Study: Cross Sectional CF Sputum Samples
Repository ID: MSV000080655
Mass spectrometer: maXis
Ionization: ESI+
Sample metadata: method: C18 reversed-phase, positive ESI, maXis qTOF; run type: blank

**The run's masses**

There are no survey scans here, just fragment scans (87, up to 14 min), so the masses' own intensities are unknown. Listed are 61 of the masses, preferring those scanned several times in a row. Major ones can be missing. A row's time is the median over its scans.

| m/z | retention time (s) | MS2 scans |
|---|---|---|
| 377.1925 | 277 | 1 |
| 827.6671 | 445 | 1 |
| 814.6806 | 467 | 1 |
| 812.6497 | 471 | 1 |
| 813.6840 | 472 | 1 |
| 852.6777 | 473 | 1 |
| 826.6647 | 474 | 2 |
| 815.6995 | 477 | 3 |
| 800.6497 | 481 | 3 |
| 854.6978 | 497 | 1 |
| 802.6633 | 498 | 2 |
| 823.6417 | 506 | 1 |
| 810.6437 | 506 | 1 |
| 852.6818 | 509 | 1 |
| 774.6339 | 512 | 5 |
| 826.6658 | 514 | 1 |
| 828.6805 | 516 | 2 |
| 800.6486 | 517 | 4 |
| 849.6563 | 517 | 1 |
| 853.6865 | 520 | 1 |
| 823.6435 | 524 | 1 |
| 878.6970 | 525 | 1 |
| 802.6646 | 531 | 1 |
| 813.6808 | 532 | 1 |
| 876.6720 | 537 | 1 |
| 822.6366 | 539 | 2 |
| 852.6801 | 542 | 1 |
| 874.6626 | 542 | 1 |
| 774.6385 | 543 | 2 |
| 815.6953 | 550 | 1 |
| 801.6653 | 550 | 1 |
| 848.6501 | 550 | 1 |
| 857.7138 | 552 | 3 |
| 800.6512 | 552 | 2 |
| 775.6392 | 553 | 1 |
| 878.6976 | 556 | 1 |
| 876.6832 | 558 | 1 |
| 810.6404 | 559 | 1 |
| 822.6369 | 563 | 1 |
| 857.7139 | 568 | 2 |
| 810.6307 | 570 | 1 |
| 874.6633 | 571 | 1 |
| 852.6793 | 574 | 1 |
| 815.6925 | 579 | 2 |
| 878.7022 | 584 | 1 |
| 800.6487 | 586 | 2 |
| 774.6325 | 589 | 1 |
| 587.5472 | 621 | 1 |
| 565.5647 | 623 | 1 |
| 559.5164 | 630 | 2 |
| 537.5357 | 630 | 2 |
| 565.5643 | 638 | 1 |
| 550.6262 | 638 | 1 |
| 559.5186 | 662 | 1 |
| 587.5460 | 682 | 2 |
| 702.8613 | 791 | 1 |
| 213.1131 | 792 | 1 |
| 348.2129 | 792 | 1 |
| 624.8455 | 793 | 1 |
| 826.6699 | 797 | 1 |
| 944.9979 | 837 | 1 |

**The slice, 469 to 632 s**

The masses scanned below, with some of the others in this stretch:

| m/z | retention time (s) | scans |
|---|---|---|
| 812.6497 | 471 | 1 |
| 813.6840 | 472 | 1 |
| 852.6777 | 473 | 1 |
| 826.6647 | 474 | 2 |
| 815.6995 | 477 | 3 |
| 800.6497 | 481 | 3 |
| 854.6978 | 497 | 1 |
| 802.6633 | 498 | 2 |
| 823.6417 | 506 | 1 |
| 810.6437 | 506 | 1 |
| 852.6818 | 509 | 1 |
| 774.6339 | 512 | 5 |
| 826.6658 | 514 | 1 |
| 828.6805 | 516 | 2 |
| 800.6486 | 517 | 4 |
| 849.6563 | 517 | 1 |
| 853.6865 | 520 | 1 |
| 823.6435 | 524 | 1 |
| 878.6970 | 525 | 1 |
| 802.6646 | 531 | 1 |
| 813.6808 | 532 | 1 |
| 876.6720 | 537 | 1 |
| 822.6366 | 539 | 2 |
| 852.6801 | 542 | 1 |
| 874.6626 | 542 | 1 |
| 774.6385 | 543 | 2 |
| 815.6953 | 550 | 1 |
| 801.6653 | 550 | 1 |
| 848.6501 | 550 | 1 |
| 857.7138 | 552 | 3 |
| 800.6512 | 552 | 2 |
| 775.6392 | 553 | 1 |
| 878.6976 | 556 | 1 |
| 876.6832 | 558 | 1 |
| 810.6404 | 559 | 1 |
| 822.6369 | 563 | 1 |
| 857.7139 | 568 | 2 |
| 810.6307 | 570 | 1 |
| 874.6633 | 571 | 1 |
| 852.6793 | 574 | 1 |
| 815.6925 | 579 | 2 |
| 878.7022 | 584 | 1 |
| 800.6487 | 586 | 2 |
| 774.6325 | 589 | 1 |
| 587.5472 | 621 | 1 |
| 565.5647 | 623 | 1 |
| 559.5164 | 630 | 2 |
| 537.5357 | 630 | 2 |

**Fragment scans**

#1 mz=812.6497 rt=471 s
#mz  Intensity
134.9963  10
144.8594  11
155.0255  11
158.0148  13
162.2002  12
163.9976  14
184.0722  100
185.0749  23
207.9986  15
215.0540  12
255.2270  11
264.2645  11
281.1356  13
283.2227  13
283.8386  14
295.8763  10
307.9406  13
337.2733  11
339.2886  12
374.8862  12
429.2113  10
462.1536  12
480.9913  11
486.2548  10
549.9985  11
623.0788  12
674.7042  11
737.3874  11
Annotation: The ion is best explained as C47H91NO7P+.
Peak formulas, by exact mass: 337.2733: C21H37O3+ | 339.2886: C21H39O3+

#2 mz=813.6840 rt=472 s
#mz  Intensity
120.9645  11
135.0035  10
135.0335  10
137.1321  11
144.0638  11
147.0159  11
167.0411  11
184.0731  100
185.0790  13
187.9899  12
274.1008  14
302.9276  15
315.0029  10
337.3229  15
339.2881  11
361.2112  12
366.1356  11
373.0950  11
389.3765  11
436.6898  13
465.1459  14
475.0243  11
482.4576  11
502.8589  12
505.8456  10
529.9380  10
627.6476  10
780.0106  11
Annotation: Level 3: SM 42:2;O2 | C47H93N2O6P | [M+H]+.
Peak formulas, by exact mass: 137.1321: C10H17+ | 337.3229: C21H41N2O+ | 339.2881: C21H39O3+ | 389.3765: C27H49O+ | 482.4576: C30H60NO3+ | 627.6476: C44H83O+

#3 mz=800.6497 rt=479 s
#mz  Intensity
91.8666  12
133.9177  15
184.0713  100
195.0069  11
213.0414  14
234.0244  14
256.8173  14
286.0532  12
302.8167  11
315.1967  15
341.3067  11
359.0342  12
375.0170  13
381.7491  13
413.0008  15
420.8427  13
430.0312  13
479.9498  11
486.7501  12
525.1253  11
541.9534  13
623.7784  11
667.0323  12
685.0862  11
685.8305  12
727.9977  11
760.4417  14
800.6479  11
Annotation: Ion formula probably C46H91NO7P+. The call may need more than this one scan.

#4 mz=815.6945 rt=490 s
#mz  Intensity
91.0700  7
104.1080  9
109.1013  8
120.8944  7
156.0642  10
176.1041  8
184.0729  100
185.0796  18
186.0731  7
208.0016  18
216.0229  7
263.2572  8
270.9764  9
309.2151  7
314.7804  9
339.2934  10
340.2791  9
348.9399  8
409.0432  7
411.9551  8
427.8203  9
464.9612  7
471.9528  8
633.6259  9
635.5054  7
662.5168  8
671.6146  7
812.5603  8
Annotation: Lipid: SM 42:1;O2 (C47H95N2O6P, [M+H]+). Sum composition; the individual chains are not resolved.
Peak formulas, by exact mass: 104.1080: C5H14NO+ | 109.1013: C8H13+ | 633.6259: C41H81N2O2+

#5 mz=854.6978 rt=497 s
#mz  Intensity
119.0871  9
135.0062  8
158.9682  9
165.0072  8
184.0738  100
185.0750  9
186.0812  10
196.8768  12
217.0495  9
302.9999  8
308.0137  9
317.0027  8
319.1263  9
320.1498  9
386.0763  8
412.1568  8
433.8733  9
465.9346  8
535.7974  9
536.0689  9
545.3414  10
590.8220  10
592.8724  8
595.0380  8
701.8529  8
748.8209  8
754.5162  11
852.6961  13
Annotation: Lipid: PC O-42:3 (C50H96NO7P, [M+H]+).
Peak formulas, by exact mass: 158.9682: CH4O7P+ | 217.0495: C12H9O4+

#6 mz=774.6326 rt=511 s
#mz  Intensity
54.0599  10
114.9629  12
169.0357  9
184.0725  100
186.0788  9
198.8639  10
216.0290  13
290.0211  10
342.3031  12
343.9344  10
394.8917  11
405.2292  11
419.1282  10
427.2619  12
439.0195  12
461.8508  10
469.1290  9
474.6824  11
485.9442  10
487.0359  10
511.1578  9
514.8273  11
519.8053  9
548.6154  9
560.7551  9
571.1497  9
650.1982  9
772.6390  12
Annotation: Lipid: PC O-36:1 (C44H88NO7P, [M+H]+). Sum composition; the individual chains are not resolved.
Peak formulas, by exact mass: 548.6154: C38H78N+

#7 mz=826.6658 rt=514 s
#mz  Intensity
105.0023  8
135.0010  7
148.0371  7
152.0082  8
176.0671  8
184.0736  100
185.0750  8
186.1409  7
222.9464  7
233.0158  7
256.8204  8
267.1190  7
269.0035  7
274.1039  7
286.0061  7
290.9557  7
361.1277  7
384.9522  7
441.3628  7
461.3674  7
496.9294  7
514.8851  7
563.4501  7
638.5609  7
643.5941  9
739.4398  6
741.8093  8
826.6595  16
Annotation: ether phosphatidylcholine; PC O-40:3; C48H92NO7P; [M+H]+. Sum composition; the individual chains are not resolved.
Peak formulas, by exact mass: 274.1039: C8H21NO7P+ | 638.5609: C39H77NO3P+ | 826.6595: precursor

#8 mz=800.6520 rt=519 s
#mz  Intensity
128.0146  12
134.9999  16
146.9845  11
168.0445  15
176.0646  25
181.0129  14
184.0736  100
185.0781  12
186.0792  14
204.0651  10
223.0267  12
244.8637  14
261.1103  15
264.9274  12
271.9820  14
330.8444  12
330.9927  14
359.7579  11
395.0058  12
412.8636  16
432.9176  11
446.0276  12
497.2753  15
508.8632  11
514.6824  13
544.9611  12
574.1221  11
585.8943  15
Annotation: Tentatively the lipid PC O-38:2 (C46H90NO7P, [M+H]+).

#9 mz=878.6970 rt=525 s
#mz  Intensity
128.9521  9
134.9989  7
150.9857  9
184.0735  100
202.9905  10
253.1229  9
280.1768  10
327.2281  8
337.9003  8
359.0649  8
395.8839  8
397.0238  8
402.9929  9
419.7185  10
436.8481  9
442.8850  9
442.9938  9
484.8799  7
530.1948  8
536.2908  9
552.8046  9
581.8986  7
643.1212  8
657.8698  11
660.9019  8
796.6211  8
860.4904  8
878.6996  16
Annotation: Level 3: PC O-44:5 | C52H96NO7P | [M+H]+.
Peak formulas, by exact mass: 253.1229: C17H17O2+ | 327.2281: C15H36O5P+ | 796.6211: C46H87NO7P+ loss of C6H10 | 878.6996: precursor

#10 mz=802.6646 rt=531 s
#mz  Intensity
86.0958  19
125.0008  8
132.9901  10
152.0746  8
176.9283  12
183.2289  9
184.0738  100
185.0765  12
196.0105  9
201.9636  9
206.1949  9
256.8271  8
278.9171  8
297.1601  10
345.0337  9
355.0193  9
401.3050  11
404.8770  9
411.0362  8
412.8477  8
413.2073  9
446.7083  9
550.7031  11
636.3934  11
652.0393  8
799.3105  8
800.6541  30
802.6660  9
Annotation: Level 3: PC O-38:1 | C46H92NO7P | [M+H]+.
Peak formulas, by exact mass: 86.0958: C5H12N+ | 125.0008: C2H6O4P+ | 297.1601: C16H26O3P+ | 401.3050: C26H41O3+ | 802.6660: precursor

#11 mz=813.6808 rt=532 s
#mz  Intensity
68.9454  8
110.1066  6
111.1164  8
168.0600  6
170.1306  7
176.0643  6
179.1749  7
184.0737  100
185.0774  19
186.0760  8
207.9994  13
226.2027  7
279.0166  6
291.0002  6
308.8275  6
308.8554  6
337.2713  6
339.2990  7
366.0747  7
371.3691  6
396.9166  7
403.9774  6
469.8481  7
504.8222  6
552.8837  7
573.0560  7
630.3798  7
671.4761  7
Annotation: Level 3: SM 42:2;O2 | C47H93N2O6P | [M+H]+.
Peak formulas, by exact mass: 111.1164: C8H15+ | 207.9994: C5H7NO6P+ | 339.2990: C20H39N2O2+ | 371.3691: C27H47+

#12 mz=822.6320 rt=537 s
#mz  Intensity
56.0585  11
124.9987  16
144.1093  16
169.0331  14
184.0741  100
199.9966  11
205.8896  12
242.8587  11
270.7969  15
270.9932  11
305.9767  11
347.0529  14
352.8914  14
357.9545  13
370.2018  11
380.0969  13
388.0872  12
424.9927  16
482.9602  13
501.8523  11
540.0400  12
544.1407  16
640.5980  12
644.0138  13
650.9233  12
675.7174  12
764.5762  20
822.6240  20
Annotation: Lipid: PC O-40:5 (C48H88NO7P, [M+H]+).
Peak formulas, by exact mass: 124.9987: C2H6O4P+ | 370.2018: C22H28NO4+ | 764.5762: C45H81O7P+•

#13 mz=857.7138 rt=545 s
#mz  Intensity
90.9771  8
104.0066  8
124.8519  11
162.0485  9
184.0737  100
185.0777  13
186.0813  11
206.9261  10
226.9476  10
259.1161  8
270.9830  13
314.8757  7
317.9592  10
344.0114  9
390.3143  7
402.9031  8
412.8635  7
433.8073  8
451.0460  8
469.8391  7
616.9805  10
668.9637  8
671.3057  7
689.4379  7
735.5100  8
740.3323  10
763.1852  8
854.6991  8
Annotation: Tentatively the lipid PC O-42:2 (C50H98NO7P, [M+H]+). What was isolated is the M+1 isotope of that ion.

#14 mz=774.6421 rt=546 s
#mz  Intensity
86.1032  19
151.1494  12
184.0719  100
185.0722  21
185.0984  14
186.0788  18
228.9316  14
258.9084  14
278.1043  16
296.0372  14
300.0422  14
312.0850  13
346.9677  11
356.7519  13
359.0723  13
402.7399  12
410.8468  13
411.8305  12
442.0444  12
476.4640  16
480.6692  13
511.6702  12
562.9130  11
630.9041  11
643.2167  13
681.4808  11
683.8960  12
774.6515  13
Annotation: Ion formula probably C44H89NO7P+. This scan alone may not settle the call.

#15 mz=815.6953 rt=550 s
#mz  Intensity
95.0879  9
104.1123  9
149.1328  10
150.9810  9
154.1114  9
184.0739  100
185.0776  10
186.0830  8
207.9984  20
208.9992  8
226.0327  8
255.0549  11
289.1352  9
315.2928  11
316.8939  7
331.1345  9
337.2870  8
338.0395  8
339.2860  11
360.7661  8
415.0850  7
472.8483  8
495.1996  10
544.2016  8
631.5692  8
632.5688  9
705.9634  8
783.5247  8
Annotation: Lipid: SM 42:1;O2 (C47H95N2O6P, [M+H]+).
Peak formulas, by exact mass: 149.1328: C11H17+

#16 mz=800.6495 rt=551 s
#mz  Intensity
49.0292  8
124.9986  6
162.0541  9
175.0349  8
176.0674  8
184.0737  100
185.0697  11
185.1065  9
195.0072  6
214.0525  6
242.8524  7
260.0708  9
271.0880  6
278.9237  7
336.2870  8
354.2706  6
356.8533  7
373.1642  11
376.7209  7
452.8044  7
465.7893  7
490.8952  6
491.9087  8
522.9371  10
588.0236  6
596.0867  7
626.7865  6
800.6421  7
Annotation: ether phosphatidylcholine; PC O-38:2; C46H90NO7P; [M+H]+.
Peak formulas, by exact mass: 49.0292: CH5O2+ | 162.0541: C9H8NO2+

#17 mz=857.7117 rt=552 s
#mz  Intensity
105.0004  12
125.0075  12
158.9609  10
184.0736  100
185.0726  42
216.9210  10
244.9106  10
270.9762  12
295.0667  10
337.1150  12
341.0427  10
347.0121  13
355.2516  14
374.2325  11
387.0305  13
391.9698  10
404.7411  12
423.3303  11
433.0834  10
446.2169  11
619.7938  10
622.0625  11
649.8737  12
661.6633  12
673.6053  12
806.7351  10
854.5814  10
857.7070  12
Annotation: Ion formula probably C50H99NO7P+. What was isolated is the M+1 isotope of that ion.

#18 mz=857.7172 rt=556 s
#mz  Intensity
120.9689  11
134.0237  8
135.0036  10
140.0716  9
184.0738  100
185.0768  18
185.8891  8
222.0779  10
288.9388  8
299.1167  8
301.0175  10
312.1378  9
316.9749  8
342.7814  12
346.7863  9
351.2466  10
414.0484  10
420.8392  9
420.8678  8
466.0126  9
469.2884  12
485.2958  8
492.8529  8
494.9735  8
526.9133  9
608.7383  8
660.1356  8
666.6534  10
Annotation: Tentatively the lipid PC O-42:2 (C50H98NO7P, [M+H]+). What was isolated is the M+1 isotope of that ion.

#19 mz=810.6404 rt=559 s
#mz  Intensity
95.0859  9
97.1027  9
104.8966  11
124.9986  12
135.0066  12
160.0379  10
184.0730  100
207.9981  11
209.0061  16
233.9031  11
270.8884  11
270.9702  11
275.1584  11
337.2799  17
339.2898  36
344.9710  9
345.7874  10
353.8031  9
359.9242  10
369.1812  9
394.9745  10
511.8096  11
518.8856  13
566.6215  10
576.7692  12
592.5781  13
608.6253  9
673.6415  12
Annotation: Level 4: C47H89NO7P+.
Peak formulas, by exact mass: 95.0859: C7H11+ | 124.9986: C2H6O4P+ | 160.0379: C2H11NO5P+ | 339.2898: C21H39O3+ | 369.1812: C19H30O5P+ | 566.6215: C38H80NO+

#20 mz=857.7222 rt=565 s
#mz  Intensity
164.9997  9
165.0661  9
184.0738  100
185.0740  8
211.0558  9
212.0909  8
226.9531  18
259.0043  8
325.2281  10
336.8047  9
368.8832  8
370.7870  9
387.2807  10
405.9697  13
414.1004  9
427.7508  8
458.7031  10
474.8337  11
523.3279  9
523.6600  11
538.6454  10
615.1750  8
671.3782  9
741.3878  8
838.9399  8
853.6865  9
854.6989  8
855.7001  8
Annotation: Tentatively the lipid PC O-42:2 (C50H98NO7P, [M+H]+). What was isolated is the M+1 isotope of that ion.

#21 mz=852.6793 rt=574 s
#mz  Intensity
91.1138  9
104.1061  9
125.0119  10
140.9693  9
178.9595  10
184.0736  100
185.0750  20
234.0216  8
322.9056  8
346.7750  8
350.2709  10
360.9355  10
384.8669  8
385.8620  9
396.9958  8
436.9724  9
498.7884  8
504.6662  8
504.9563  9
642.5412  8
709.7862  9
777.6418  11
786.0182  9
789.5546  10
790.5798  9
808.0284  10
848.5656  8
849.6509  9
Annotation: [M+H]+ of PC O-42:4, C50H94NO7P (rule-based lipid annotation).
Peak formulas, by exact mass: 104.1061: C5H14NO+ | 350.2709: C21H36NO3+ | 777.6418: C47H88NO5P+•

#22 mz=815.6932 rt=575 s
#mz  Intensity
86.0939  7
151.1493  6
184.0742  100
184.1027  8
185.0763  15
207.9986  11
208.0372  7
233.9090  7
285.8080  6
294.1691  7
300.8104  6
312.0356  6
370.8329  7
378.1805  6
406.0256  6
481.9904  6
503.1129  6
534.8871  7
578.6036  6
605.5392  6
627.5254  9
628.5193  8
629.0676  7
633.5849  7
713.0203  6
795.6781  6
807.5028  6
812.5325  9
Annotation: Tentatively the lipid SM 42:1;O2 (C47H95N2O6P, [M+H]+). This scan alone may not settle the call.
Peak formulas, by exact mass: 208.0372: C6H11NO5P+ | 605.5392: C34H74N2O4P+ | 627.5254: C36H72N2O4P+

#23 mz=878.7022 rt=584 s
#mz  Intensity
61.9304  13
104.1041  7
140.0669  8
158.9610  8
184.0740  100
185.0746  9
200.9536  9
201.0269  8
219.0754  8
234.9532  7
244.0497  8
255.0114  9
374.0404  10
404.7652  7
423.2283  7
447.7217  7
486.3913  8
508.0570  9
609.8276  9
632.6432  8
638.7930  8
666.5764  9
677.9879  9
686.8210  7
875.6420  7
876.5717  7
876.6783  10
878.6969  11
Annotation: Level 3: PC O-44:5 | C52H96NO7P | [M+H]+.
Peak formulas, by exact mass: 423.2283: C23H36O5P+ | 666.5764: C37H81NO6P+ | 878.6969: precursor

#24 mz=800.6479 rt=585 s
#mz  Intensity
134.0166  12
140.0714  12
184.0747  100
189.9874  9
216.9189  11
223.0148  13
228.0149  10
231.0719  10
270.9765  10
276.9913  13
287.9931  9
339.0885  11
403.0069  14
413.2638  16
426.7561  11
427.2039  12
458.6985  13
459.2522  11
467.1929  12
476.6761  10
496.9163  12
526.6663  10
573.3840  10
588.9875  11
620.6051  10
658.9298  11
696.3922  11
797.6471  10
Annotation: Lipid: PC O-38:2 (C46H90NO7P, [M+H]+).
Peak formulas, by exact mass: 140.0714: C7H10NO2+ | 223.0148: C10H8O4P+ | 413.2638: C19H42O7P+

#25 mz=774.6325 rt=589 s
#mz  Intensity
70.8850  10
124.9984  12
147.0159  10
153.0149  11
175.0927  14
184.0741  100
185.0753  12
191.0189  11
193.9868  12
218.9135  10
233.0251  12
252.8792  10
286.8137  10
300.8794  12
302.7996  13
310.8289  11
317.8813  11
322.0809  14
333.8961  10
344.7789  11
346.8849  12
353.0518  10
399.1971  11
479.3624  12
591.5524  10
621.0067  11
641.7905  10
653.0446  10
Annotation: [M+H]+ of PC O-36:1, C44H88NO7P (rule-based lipid annotation).
Peak formulas, by exact mass: 591.5524: C42H71O+

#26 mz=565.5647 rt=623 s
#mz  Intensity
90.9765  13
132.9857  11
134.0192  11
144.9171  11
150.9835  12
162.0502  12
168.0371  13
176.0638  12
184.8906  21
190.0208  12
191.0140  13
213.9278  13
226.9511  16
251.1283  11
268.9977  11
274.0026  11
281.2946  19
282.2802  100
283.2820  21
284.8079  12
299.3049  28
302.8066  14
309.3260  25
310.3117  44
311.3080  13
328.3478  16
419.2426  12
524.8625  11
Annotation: Ion formula probably C36H73N2O2+. This scan alone may not settle the call. Much of the strong signal is not assigned to this ion.

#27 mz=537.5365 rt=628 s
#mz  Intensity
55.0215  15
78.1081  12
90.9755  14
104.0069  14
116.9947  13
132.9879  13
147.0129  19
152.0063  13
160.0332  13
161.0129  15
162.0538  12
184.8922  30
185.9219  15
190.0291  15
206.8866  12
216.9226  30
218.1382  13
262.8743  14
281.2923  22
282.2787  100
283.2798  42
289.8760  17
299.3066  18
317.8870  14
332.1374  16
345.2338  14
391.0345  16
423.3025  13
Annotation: Ion formula probably C34H69N2O2+. Much of the strong signal is not assigned to this ion.

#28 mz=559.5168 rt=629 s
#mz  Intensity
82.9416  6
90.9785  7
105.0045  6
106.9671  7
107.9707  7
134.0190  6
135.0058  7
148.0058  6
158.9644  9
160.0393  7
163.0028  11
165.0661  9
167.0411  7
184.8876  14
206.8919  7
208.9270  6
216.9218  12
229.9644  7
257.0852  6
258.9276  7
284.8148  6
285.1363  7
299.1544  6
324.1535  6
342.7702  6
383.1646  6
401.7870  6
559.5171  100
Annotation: Ion formula probably C34H68N2NaO2+. Another ion of the same compound would help confirm this.

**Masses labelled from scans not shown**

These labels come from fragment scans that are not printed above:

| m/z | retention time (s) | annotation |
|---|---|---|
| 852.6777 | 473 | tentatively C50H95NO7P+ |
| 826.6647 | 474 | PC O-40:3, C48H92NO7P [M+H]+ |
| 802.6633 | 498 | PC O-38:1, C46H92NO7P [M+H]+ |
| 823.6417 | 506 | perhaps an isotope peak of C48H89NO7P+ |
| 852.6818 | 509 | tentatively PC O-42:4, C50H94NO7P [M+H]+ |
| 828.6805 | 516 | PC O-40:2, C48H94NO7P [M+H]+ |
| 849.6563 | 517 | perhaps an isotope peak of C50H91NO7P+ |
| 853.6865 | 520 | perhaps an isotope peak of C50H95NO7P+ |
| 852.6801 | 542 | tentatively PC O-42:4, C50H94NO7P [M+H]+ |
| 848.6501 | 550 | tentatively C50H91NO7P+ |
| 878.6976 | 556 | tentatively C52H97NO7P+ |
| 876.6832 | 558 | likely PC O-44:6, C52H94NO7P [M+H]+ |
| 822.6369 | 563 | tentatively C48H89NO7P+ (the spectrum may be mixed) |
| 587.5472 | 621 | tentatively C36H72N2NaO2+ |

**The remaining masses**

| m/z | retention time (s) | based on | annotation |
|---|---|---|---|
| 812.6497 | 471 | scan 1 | C47H91NO7P+ |
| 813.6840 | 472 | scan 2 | SM 42:2;O2, C47H93N2O6P [M+H]+ |
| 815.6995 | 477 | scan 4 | SM 42:1;O2, C47H95N2O6P [M+H]+ |
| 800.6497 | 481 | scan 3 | tentatively C46H91NO7P+ |
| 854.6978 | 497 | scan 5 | PC O-42:3, C50H96NO7P [M+H]+ |
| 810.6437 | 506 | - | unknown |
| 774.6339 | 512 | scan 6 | PC O-36:1, C44H88NO7P [M+H]+ |
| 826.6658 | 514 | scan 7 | PC O-40:3, C48H92NO7P [M+H]+ |
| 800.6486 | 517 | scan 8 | tentatively PC O-38:2, C46H90NO7P [M+H]+ |
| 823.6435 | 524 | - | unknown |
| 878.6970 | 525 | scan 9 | PC O-44:5, C52H96NO7P [M+H]+ |
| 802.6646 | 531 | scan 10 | PC O-38:1, C46H92NO7P [M+H]+ |
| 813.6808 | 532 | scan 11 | SM 42:2;O2, C47H93N2O6P [M+H]+ |
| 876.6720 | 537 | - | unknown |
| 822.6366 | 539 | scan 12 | PC O-40:5, C48H88NO7P [M+H]+ |
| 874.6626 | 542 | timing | probably [M+Na]+ of the molecule that gives 852.6801 (tentatively PC O-42:4) |
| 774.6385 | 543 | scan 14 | tentatively C44H89NO7P+ |
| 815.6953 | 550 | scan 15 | SM 42:1;O2, C47H95N2O6P [M+H]+ |
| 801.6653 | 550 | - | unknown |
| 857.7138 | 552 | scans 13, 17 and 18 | perhaps an isotope peak of C50H99NO7P+ |
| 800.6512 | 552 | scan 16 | PC O-38:2, C46H90NO7P [M+H]+ |
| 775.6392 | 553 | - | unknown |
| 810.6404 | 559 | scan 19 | C47H89NO7P+ |
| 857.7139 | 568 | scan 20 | perhaps an isotope peak of C50H99NO7P+ |
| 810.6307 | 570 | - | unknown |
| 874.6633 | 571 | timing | probably [M+Na]+ of the molecule that gives 852.6793 (PC O-42:4) |
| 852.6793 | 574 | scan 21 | PC O-42:4, C50H94NO7P [M+H]+ |
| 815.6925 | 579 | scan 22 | tentatively SM 42:1;O2, C47H95N2O6P [M+H]+ |
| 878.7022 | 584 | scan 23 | PC O-44:5, C52H96NO7P [M+H]+ |
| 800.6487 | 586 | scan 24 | PC O-38:2, C46H90NO7P [M+H]+ |
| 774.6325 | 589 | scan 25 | PC O-36:1, C44H88NO7P [M+H]+ |
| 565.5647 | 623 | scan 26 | tentatively C36H73N2O2+ (the spectrum may be mixed) |
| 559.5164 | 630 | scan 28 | tentatively C34H68N2NaO2+ |
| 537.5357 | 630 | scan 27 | tentatively C34H69N2O2+ (the spectrum may be mixed) |

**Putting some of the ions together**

- At 542 s, 2 masses probably come from one molecule, tentatively PC O-42:4 (C50H94NO7P): 852.6801 [M+H]+ and 874.6626 [M+Na]+.
- At 574 s, 2 masses probably come from one molecule, PC O-42:4 (C50H94NO7P): 852.6793 [M+H]+ and 874.6633 [M+Na]+.